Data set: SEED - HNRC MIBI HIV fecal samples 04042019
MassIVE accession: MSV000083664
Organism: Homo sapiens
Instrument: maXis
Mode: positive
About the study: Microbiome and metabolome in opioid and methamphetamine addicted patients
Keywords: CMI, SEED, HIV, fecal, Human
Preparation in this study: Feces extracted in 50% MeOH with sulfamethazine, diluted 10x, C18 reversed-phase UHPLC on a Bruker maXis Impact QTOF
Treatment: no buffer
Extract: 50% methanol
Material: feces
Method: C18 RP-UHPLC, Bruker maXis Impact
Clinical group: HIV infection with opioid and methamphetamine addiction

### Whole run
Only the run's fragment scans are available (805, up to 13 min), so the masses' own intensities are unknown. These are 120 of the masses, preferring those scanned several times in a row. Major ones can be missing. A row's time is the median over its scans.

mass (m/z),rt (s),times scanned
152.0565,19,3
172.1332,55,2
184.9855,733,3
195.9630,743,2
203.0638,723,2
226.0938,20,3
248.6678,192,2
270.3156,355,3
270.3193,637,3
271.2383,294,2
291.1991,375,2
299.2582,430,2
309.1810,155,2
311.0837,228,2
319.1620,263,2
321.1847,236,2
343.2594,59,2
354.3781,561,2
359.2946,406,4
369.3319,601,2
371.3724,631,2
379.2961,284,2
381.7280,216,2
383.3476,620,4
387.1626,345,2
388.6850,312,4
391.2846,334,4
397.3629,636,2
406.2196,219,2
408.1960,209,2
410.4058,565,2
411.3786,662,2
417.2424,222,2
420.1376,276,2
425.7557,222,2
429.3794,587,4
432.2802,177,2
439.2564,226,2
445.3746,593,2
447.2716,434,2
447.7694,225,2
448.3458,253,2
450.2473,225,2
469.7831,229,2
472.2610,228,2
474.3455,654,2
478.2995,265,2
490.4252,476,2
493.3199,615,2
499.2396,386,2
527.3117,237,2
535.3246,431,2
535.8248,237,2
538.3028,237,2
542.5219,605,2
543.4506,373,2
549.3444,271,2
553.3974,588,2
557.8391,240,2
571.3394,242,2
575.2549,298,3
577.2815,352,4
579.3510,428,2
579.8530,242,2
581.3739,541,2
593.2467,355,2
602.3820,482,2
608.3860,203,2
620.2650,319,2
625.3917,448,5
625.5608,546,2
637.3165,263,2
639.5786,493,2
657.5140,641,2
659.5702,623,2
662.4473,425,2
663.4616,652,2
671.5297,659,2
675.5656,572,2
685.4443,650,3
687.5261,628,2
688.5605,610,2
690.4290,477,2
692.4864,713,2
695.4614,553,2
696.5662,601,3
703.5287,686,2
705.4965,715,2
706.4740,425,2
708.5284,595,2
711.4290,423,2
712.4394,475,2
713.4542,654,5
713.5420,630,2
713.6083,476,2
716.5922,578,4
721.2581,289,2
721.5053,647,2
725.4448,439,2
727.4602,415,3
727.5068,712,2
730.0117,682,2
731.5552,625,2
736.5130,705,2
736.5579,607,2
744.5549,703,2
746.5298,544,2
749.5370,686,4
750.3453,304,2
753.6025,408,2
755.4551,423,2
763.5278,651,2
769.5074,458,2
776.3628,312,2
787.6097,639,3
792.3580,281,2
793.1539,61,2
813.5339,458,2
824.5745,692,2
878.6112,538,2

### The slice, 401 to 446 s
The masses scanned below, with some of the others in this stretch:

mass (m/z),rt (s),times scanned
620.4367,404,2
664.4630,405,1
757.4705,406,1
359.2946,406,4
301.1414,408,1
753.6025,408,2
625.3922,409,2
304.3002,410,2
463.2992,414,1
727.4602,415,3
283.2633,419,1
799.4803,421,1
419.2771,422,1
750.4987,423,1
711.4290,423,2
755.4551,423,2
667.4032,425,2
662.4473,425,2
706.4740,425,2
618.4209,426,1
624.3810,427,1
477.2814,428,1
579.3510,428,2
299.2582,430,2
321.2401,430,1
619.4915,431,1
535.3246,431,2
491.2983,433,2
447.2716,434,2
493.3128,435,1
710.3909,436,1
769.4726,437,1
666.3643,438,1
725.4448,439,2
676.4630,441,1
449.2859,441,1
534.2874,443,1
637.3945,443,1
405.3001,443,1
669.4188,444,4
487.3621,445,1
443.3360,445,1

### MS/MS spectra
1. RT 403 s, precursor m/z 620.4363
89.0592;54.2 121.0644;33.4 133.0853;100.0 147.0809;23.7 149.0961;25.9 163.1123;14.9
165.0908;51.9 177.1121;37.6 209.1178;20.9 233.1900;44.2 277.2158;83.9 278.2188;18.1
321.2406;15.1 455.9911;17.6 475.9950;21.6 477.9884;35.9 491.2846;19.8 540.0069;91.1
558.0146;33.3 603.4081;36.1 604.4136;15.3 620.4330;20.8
Tentatively Igepal CA, CC(C)(C)CC(C)(C)c1ccc(OCCOCCOCCOCCOCCOCCOCCOCCOCCO)cc1 (C32H58O10, [M+NH4]+).
Peaks: m/z 89.0592 C4H9O2+ | m/z 121.0644 C8H9O+ | m/z 133.0853 C6H13O3+ | m/z 147.0809 C10H11O+ | m/z 149.0961 C10H13O+ | m/z 163.1123 C11H15O+ | m/z 165.0908 C10H13O2+ | m/z 177.1121 C8H17O4+ | m/z 209.1178 C12H17O3+ | m/z 233.1900 C16H25O+ | m/z 277.2158 C18H29O2+ | m/z 491.2846 C24H43O10+ | m/z 603.4081 C32H59O10+ | m/z 620.4330 C32H62NO10+ precursor
Chance of each structure for C32H58O10 [M+NH4]+: Igepal CA, CC(C)(C)CC(C)(C)c1ccc(OCCOCCOCCOCCOCCOCCOCCOCCOCCO)cc1 (0.51) | CCCCCCCCc1ccc(OCCOCCOCCOCCOCCOCCOCCOCCOCCO)cc1 (0.13) | CC(C)CCCCCc1ccc(OCCOCCOCCOCCOCCOCCOCCOCCOCCO)cc1 (0.04) | other (0.32)

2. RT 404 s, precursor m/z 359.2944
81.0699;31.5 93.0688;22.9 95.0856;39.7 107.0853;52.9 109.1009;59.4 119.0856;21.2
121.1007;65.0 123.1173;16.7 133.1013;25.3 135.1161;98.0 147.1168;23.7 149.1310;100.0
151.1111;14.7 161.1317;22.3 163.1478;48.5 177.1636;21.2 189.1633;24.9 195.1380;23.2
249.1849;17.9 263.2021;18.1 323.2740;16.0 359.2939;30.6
Composition C24H39O2+; not identified further.
Peaks: m/z 81.0699 C6H9+ | m/z 93.0688 C7H9+ | m/z 95.0856 C7H11+ | m/z 107.0853 C8H11+ | m/z 109.1009 C8H13+ | m/z 119.0856 C9H11+ | m/z 121.1007 C9H13+ | m/z 123.1173 C9H15+ | m/z 133.1013 C10H13+ | m/z 135.1161 C10H15+ | m/z 147.1168 C11H15+ | m/z 151.1111 C10H15O+ | m/z 161.1317 C12H17+ | m/z 163.1478 C12H19+ | m/z 177.1636 C13H21+ | m/z 189.1633 C14H21+ | m/z 195.1380 C12H19O2+ | m/z 249.1849 C16H25O2+ | m/z 323.2740 C24H35+ | m/z 359.2939 C24H39O2+ precursor

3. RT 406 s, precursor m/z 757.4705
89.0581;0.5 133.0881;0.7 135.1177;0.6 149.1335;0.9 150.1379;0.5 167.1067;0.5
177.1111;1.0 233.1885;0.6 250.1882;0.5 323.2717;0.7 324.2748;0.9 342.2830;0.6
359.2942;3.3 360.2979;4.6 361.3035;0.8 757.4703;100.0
Best ion formula, uncertain: C38H70NaO13+. This ion alone may not settle the call.
Peaks: m/z 167.1067 C10H15O2+ | m/z 177.1111 C8H17O4+ | m/z 359.2942 C24H39O2+ | m/z 757.4703 C38H70NaO13+ precursor

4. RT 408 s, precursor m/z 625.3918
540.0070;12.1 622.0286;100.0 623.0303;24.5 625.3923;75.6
Composition C32H58NaO10+; not identified further. This ion alone may not settle the call. Much of the strong signal is not assigned to this ion.

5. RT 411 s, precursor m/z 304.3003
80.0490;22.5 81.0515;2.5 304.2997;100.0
[M]+ of C21H38N: Cetylpyridinium, CCCCCCCCCCCCCCCC[n+]1ccccc1, or an isomer much like it. Likely class: Pyridines and derivatives.
Peaks: m/z 80.0490 C5H6N+ | m/z 304.2997 C21H38N+ precursor

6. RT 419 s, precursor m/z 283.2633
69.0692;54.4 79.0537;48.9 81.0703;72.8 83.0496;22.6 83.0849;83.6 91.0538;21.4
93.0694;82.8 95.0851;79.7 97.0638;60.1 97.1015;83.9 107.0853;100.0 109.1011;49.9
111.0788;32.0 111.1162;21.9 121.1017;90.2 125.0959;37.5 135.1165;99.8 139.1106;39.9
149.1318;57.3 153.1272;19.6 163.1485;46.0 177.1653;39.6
C18H35O2+; most likely C18H34O2 as [M+H]+. No structure assigned. Likely class: Fatty Acyls.
Peaks: m/z 69.0692 C5H9+ | m/z 79.0537 C6H7+ | m/z 81.0703 C6H9+ | m/z 83.0496 C5H7O+ | m/z 83.0849 C6H11+ | m/z 91.0538 C7H7+ | m/z 93.0694 C7H9+ | m/z 95.0851 C7H11+ | m/z 97.0638 C6H9O+ | m/z 97.1015 C7H13+ | m/z 107.0853 C8H11+ | m/z 109.1011 C8H13+ | m/z 111.1162 C8H15+ | m/z 121.1017 C9H13+ | m/z 125.0959 C8H13O+ | m/z 135.1165 C10H15+ | m/z 149.1318 C11H17+ | m/z 153.1272 C10H17O+

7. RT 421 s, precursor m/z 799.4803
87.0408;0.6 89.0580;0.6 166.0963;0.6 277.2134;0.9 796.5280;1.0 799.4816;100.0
Best ion formula, uncertain: C40H72NaO14+. This ion alone may not settle the call.

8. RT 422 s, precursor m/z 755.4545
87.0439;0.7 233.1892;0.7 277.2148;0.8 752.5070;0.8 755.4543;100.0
C38H68NaO13+; most likely C38H68O13 as [M+Na]+. No structure assigned. This ion alone may not settle the call.
Peaks: m/z 87.0439 C4H7O2+ | m/z 233.1892 C16H25O+ | m/z 277.2148 C18H29O2+ | m/z 755.4543 C38H68NaO13+ precursor

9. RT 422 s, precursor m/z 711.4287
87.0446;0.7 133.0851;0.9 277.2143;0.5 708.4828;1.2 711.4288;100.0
Best ion formula, uncertain: C36H64NaO12+. This ion alone may not settle the call.
Peaks: m/z 87.0446 C4H7O2+ | m/z 133.0851 C6H13O3+ | m/z 277.2143 C16H30NaO2+ | m/z 711.4288 C36H64NaO12+ precursor

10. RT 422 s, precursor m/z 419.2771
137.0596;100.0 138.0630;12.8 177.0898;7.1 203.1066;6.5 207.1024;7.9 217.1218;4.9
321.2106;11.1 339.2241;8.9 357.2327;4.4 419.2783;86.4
Best ion formula, uncertain: C23H40NaO5+. This scan alone may not settle the call.
Peaks: m/z 137.0596 C8H9O2+ | m/z 177.0898 C11H13O2+ | m/z 203.1066 C13H15O2+ | m/z 217.1218 C14H17O2+ | m/z 419.2783 C23H40NaO5+ precursor

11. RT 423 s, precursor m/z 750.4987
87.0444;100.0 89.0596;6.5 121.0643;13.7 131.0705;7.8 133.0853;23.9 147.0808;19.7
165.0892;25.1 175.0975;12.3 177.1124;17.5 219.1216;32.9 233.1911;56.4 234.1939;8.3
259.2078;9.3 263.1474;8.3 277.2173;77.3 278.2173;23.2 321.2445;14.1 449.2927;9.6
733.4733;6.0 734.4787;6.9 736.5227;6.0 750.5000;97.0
Appears at about the same time as scan 8, and the two masses fit one molecule, C38H68O13, as [M+Na]+ there and [M+NH4]+ here. Tentatively CCCCCCCCc1ccc(OCCOCCOCCOCCOCCOCCOCCOCCOCCOCCOCCOC(C)=O)cc1 or a related isomer (C38H68O13, [M+NH4]+).
Peaks: m/z 87.0444 C4H7O2+ | m/z 89.0596 C4H9O2+ | m/z 121.0643 C8H9O+ | m/z 131.0705 C6H11O3+ | m/z 133.0853 C6H13O3+ | m/z 147.0808 C10H11O+ | m/z 177.1124 C8H17O4+ | m/z 219.1216 C10H19O5+ | m/z 321.2445 C23H31N+• | m/z 733.4733 C38H69O13+ | m/z 750.5000 C38H72NO13+ precursor

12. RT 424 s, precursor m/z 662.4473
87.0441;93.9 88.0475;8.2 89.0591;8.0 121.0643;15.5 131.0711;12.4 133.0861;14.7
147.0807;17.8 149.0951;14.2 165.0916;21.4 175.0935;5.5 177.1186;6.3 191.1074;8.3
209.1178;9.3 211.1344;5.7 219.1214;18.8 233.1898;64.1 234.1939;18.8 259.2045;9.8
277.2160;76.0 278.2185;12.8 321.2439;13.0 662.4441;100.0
Tentatively CCCCCCCCc1ccc(OCCOCCOCCOCCOCCOCCOCCOCCOCCOC(C)=O)cc1 or a related isomer (C34H60O11, [M+NH4]+).
Peaks: m/z 87.0441 C4H7O2+ | m/z 89.0591 C4H9O2+ | m/z 121.0643 C8H9O+ | m/z 131.0711 C6H11O3+ | m/z 133.0861 C6H13O3+ | m/z 147.0807 C10H11O+ | m/z 149.0951 C10H13O+ | m/z 165.0916 C10H13O2+ | m/z 191.1074 C12H15O2+ | m/z 209.1178 C12H17O3+ | m/z 233.1898 C16H25O+ | m/z 259.2045 C18H27O+ | m/z 277.2160 C18H29O2+ | m/z 321.2439 C23H31N+• | m/z 662.4441 C34H64NO11+ precursor
Chance of each structure for C34H60O11 [M+NH4]+: CCCCCCCCc1ccc(OCCOCCOCCOCCOCCOCCOCCOCCOCCOC(C)=O)cc1 (0.22) | CC(=O)OCCOCCOCCOCCOCCOCCOCCOCCOCCOc1ccc(C(C)(C)CC(C)(C)C)cc1 (in silico) (0.06) | other (0.72)

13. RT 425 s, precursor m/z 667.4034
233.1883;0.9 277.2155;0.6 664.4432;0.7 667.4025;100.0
Elutes with scan 12, and the two masses fit one molecule, C34H60O11, as [M+NH4]+ there and [M+Na]+ here. Tentatively CCCCCCCCc1ccc(OCCOCCOCCOCCOCCOCCOCCOCCOCCOC(C)=O)cc1 or a related isomer (C34H60O11, [M+Na]+). This ion alone may not settle the call.
Peaks: m/z 233.1883 C14H26NaO+ | m/z 277.2155 C18H29O2+ | m/z 667.4025 C34H60NaO11+ precursor

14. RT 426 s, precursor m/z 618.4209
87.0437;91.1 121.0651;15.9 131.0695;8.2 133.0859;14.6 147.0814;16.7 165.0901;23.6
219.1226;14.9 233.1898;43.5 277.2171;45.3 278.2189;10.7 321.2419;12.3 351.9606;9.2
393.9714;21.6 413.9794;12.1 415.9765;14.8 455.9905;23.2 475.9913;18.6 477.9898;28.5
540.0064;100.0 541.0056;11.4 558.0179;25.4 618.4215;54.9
Composition C32H60NO10+; not identified further.

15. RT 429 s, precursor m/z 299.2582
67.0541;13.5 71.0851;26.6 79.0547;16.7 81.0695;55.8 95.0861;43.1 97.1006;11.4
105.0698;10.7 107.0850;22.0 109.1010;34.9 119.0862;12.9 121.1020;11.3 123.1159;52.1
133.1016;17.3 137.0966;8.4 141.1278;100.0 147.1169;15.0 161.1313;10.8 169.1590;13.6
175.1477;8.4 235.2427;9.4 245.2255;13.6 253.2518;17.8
Tentatively 10-Oxooctadecanoic acid, CCCCCCCCC(=O)CCCCCCCCC(=O)O (C18H34O3, [M+H]+).
Peaks: m/z 67.0541 C5H7+ | m/z 71.0851 C5H11+ | m/z 79.0547 C6H7+ | m/z 81.0695 C6H9+ | m/z 95.0861 C7H11+ | m/z 97.1006 C7H13+ | m/z 105.0698 C8H9+ | m/z 107.0850 C8H11+ | m/z 109.1010 C8H13+ | m/z 119.0862 C9H11+ | m/z 121.1020 C9H13+ | m/z 123.1159 C9H15+ | m/z 133.1016 C10H13+ | m/z 137.0966 C9H13O+ | m/z 141.1278 C9H17O+ | m/z 147.1169 C11H15+ | m/z 161.1313 C12H17+ | m/z 169.1590 C11H21O+ | m/z 235.2427 C17H31+ | m/z 245.2255 C18H29+ | m/z 253.2518 C17H33O+
Chance of each structure for C18H34O3 [M+H]+: 10-Oxooctadecanoic acid, CCCCCCCCC(=O)CCCCCCCCC(=O)O (0.65) | other (0.35)

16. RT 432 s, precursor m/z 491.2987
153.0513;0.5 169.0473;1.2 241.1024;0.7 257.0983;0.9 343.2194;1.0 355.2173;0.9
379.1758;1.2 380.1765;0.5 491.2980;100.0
Best ion formula, uncertain: C26H44NaO7+. This scan alone may not settle the call.

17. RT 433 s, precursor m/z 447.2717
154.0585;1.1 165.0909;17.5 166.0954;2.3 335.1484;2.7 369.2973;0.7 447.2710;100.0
C24H40NaO6+; most likely C24H40O6 as [M+Na]+. No structure assigned. This scan alone may not settle the call.
Peaks: m/z 165.0909 C10H13O2+ | m/z 447.2710 C24H40NaO6+ precursor

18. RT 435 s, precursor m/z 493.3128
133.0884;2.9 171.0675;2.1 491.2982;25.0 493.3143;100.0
Best ion formula, uncertain: C26H46NaO7+. This scan alone may not settle the call.

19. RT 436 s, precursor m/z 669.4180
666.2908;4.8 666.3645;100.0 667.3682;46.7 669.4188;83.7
Composition C34H62NaO11+; not identified further. This ion alone may not settle the call. Much of the strong signal is not assigned to this ion.

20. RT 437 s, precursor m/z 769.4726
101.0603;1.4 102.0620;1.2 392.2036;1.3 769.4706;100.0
C39H70NaO13+; most likely C39H70O13 as [M+Na]+. No structure assigned. This ion alone may not settle the call.
Peaks: m/z 101.0603 C5H9O2+ | m/z 769.4706 C39H70NaO13+ precursor

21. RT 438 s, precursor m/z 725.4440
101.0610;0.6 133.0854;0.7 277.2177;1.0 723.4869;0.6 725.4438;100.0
Best ion formula, uncertain: C43H67O5P2+. This scan alone may not settle the call.

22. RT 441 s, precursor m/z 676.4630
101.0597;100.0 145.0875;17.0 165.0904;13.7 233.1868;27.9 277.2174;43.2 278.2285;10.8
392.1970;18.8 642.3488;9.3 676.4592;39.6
C35H66NO11+; most likely C35H62O11 as [M+NH4]+. No structure assigned. This scan alone may not settle the call.
Peaks: m/z 101.0597 C5H9O2+ | m/z 165.0904 C10H13O2+ | m/z 676.4592 C35H66NO11+ precursor
Chance of each structure for C35H62O11 [M+NH4]+: CCC(=O)OCCOCCOCCOCCOCCOCCOCCOCCOCCOc1ccc(C(C)(C)CC(C)(C)C)cc1 (in silico) (0.10) | other (0.90)

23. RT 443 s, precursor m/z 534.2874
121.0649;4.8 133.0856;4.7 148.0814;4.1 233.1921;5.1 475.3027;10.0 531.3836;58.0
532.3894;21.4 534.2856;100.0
Best ion formula, uncertain: C27H45NNaO6S+. This scan alone may not settle the call.

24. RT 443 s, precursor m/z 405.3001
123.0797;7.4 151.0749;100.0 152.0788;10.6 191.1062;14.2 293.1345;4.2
[M+H]+ of C25H40O4; probably 11'-Carboxy-gamma-chromanol, Cc1c(O)cc2c(c1C)OC(C)(CCCC(C)CCCC(C)CCC(=O)O)CC2 or a near isomer.
Peaks: m/z 123.0797 C8H11O+ | m/z 151.0749 C9H11O2+ | m/z 191.1062 C12H15O2+

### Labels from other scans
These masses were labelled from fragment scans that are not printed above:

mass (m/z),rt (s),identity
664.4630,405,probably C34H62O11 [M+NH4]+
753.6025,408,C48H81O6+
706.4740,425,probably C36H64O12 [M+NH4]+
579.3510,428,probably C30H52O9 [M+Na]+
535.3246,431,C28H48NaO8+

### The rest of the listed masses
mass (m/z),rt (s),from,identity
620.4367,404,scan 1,"tentatively Igepal CA, C32H58O10 [M+NH4]+, usually a lab contaminant"
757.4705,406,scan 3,tentatively C38H70NaO13+
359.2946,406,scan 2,C24H39O2+
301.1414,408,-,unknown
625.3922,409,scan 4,probably C32H58NaO10+ (the spectrum may be mixed)
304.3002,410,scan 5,"Cetylpyridinium or an isomer, C21H38N [M]+, usually a lab contaminant"
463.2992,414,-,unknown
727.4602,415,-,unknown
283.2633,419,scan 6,probably C18H34O2 [M+H]+
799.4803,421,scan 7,tentatively C40H72NaO14+
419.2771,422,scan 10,tentatively C23H40NaO5+
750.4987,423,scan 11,"tentatively CCCCCCCCc1ccc(OCCOCCOCCOCCOCCOCCOCCOCCOCCOCCOCCOC(C)=O)cc1 or an isomer, C38H68O13 [M+NH4]+, usually a lab contaminant"
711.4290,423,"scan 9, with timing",probably [M+Na]+ of the molecule that gives 706.4740 (C36H64O12)
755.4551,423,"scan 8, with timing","probably [M+Na]+ of the molecule that gives 750.4987 (C38H68O13), usually a lab contaminant"
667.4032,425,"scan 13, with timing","probably [M+Na]+ of the molecule that gives 662.4473 (C34H60O11), usually a lab contaminant"
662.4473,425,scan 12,"tentatively CCCCCCCCc1ccc(OCCOCCOCCOCCOCCOCCOCCOCCOCCOC(C)=O)cc1 or an isomer, C34H60O11 [M+NH4]+, usually a lab contaminant"
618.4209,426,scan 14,probably C32H60NO10+
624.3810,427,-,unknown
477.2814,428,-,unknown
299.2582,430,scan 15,"tentatively 10-Oxooctadecanoic acid, C18H34O3 [M+H]+"
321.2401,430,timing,probably [M+Na]+ of the molecule that gives 299.2582 (tentatively 10-Oxooctadecanoic acid)
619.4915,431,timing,probably [2M+Na]+ of the molecule that gives 299.2582 (tentatively 10-Oxooctadecanoic acid)
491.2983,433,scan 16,tentatively C26H44NaO7+
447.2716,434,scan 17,probably C24H40O6 [M+Na]+
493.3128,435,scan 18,tentatively C26H46NaO7+
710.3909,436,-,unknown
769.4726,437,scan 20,probably C39H70O13 [M+Na]+
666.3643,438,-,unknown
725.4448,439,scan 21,tentatively C43H67O5P2+
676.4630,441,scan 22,probably C35H62O11 [M+NH4]+
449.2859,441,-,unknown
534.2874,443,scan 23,tentatively C27H45NNaO6S+
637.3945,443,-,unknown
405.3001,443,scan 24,"likely 11'-Carboxy-gamma-chromanol or an isomer, C25H40O4 [M+H]+"
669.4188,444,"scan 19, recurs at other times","probably C34H62NaO11+ (the spectrum may be mixed) (perhaps background, or a peak's tail)"
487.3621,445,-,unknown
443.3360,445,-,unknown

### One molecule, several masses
- At 423 s, 2 masses probably come from one molecule, tentatively CCCCCCCCc1ccc(OCCOCCOCCOCCOCCOCCOCCOCCOCCOCCOCCOC(C)=O)cc1 or an isomer (C38H68O13), usually a lab contaminant: 750.4987 [M+NH4]+ and 755.4551 [M+Na]+.
- At 425 s, 2 masses probably come from one molecule, tentatively CCCCCCCCc1ccc(OCCOCCOCCOCCOCCOCCOCCOCCOCCOC(C)=O)cc1 or an isomer (C34H60O11), usually a lab contaminant: 662.4473 [M+NH4]+ and 667.4032 [M+Na]+.
- At 425 s, 2 masses probably come from one molecule, C36H64O12: 706.4740 [M+NH4]+ and 711.4290 [M+Na]+.
- At 430 s, 3 masses probably come from one molecule, tentatively 10-Oxooctadecanoic acid (C18H34O3): 299.2582 [M+H]+, 321.2401 [M+Na]+ and 619.4915 [2M+Na]+.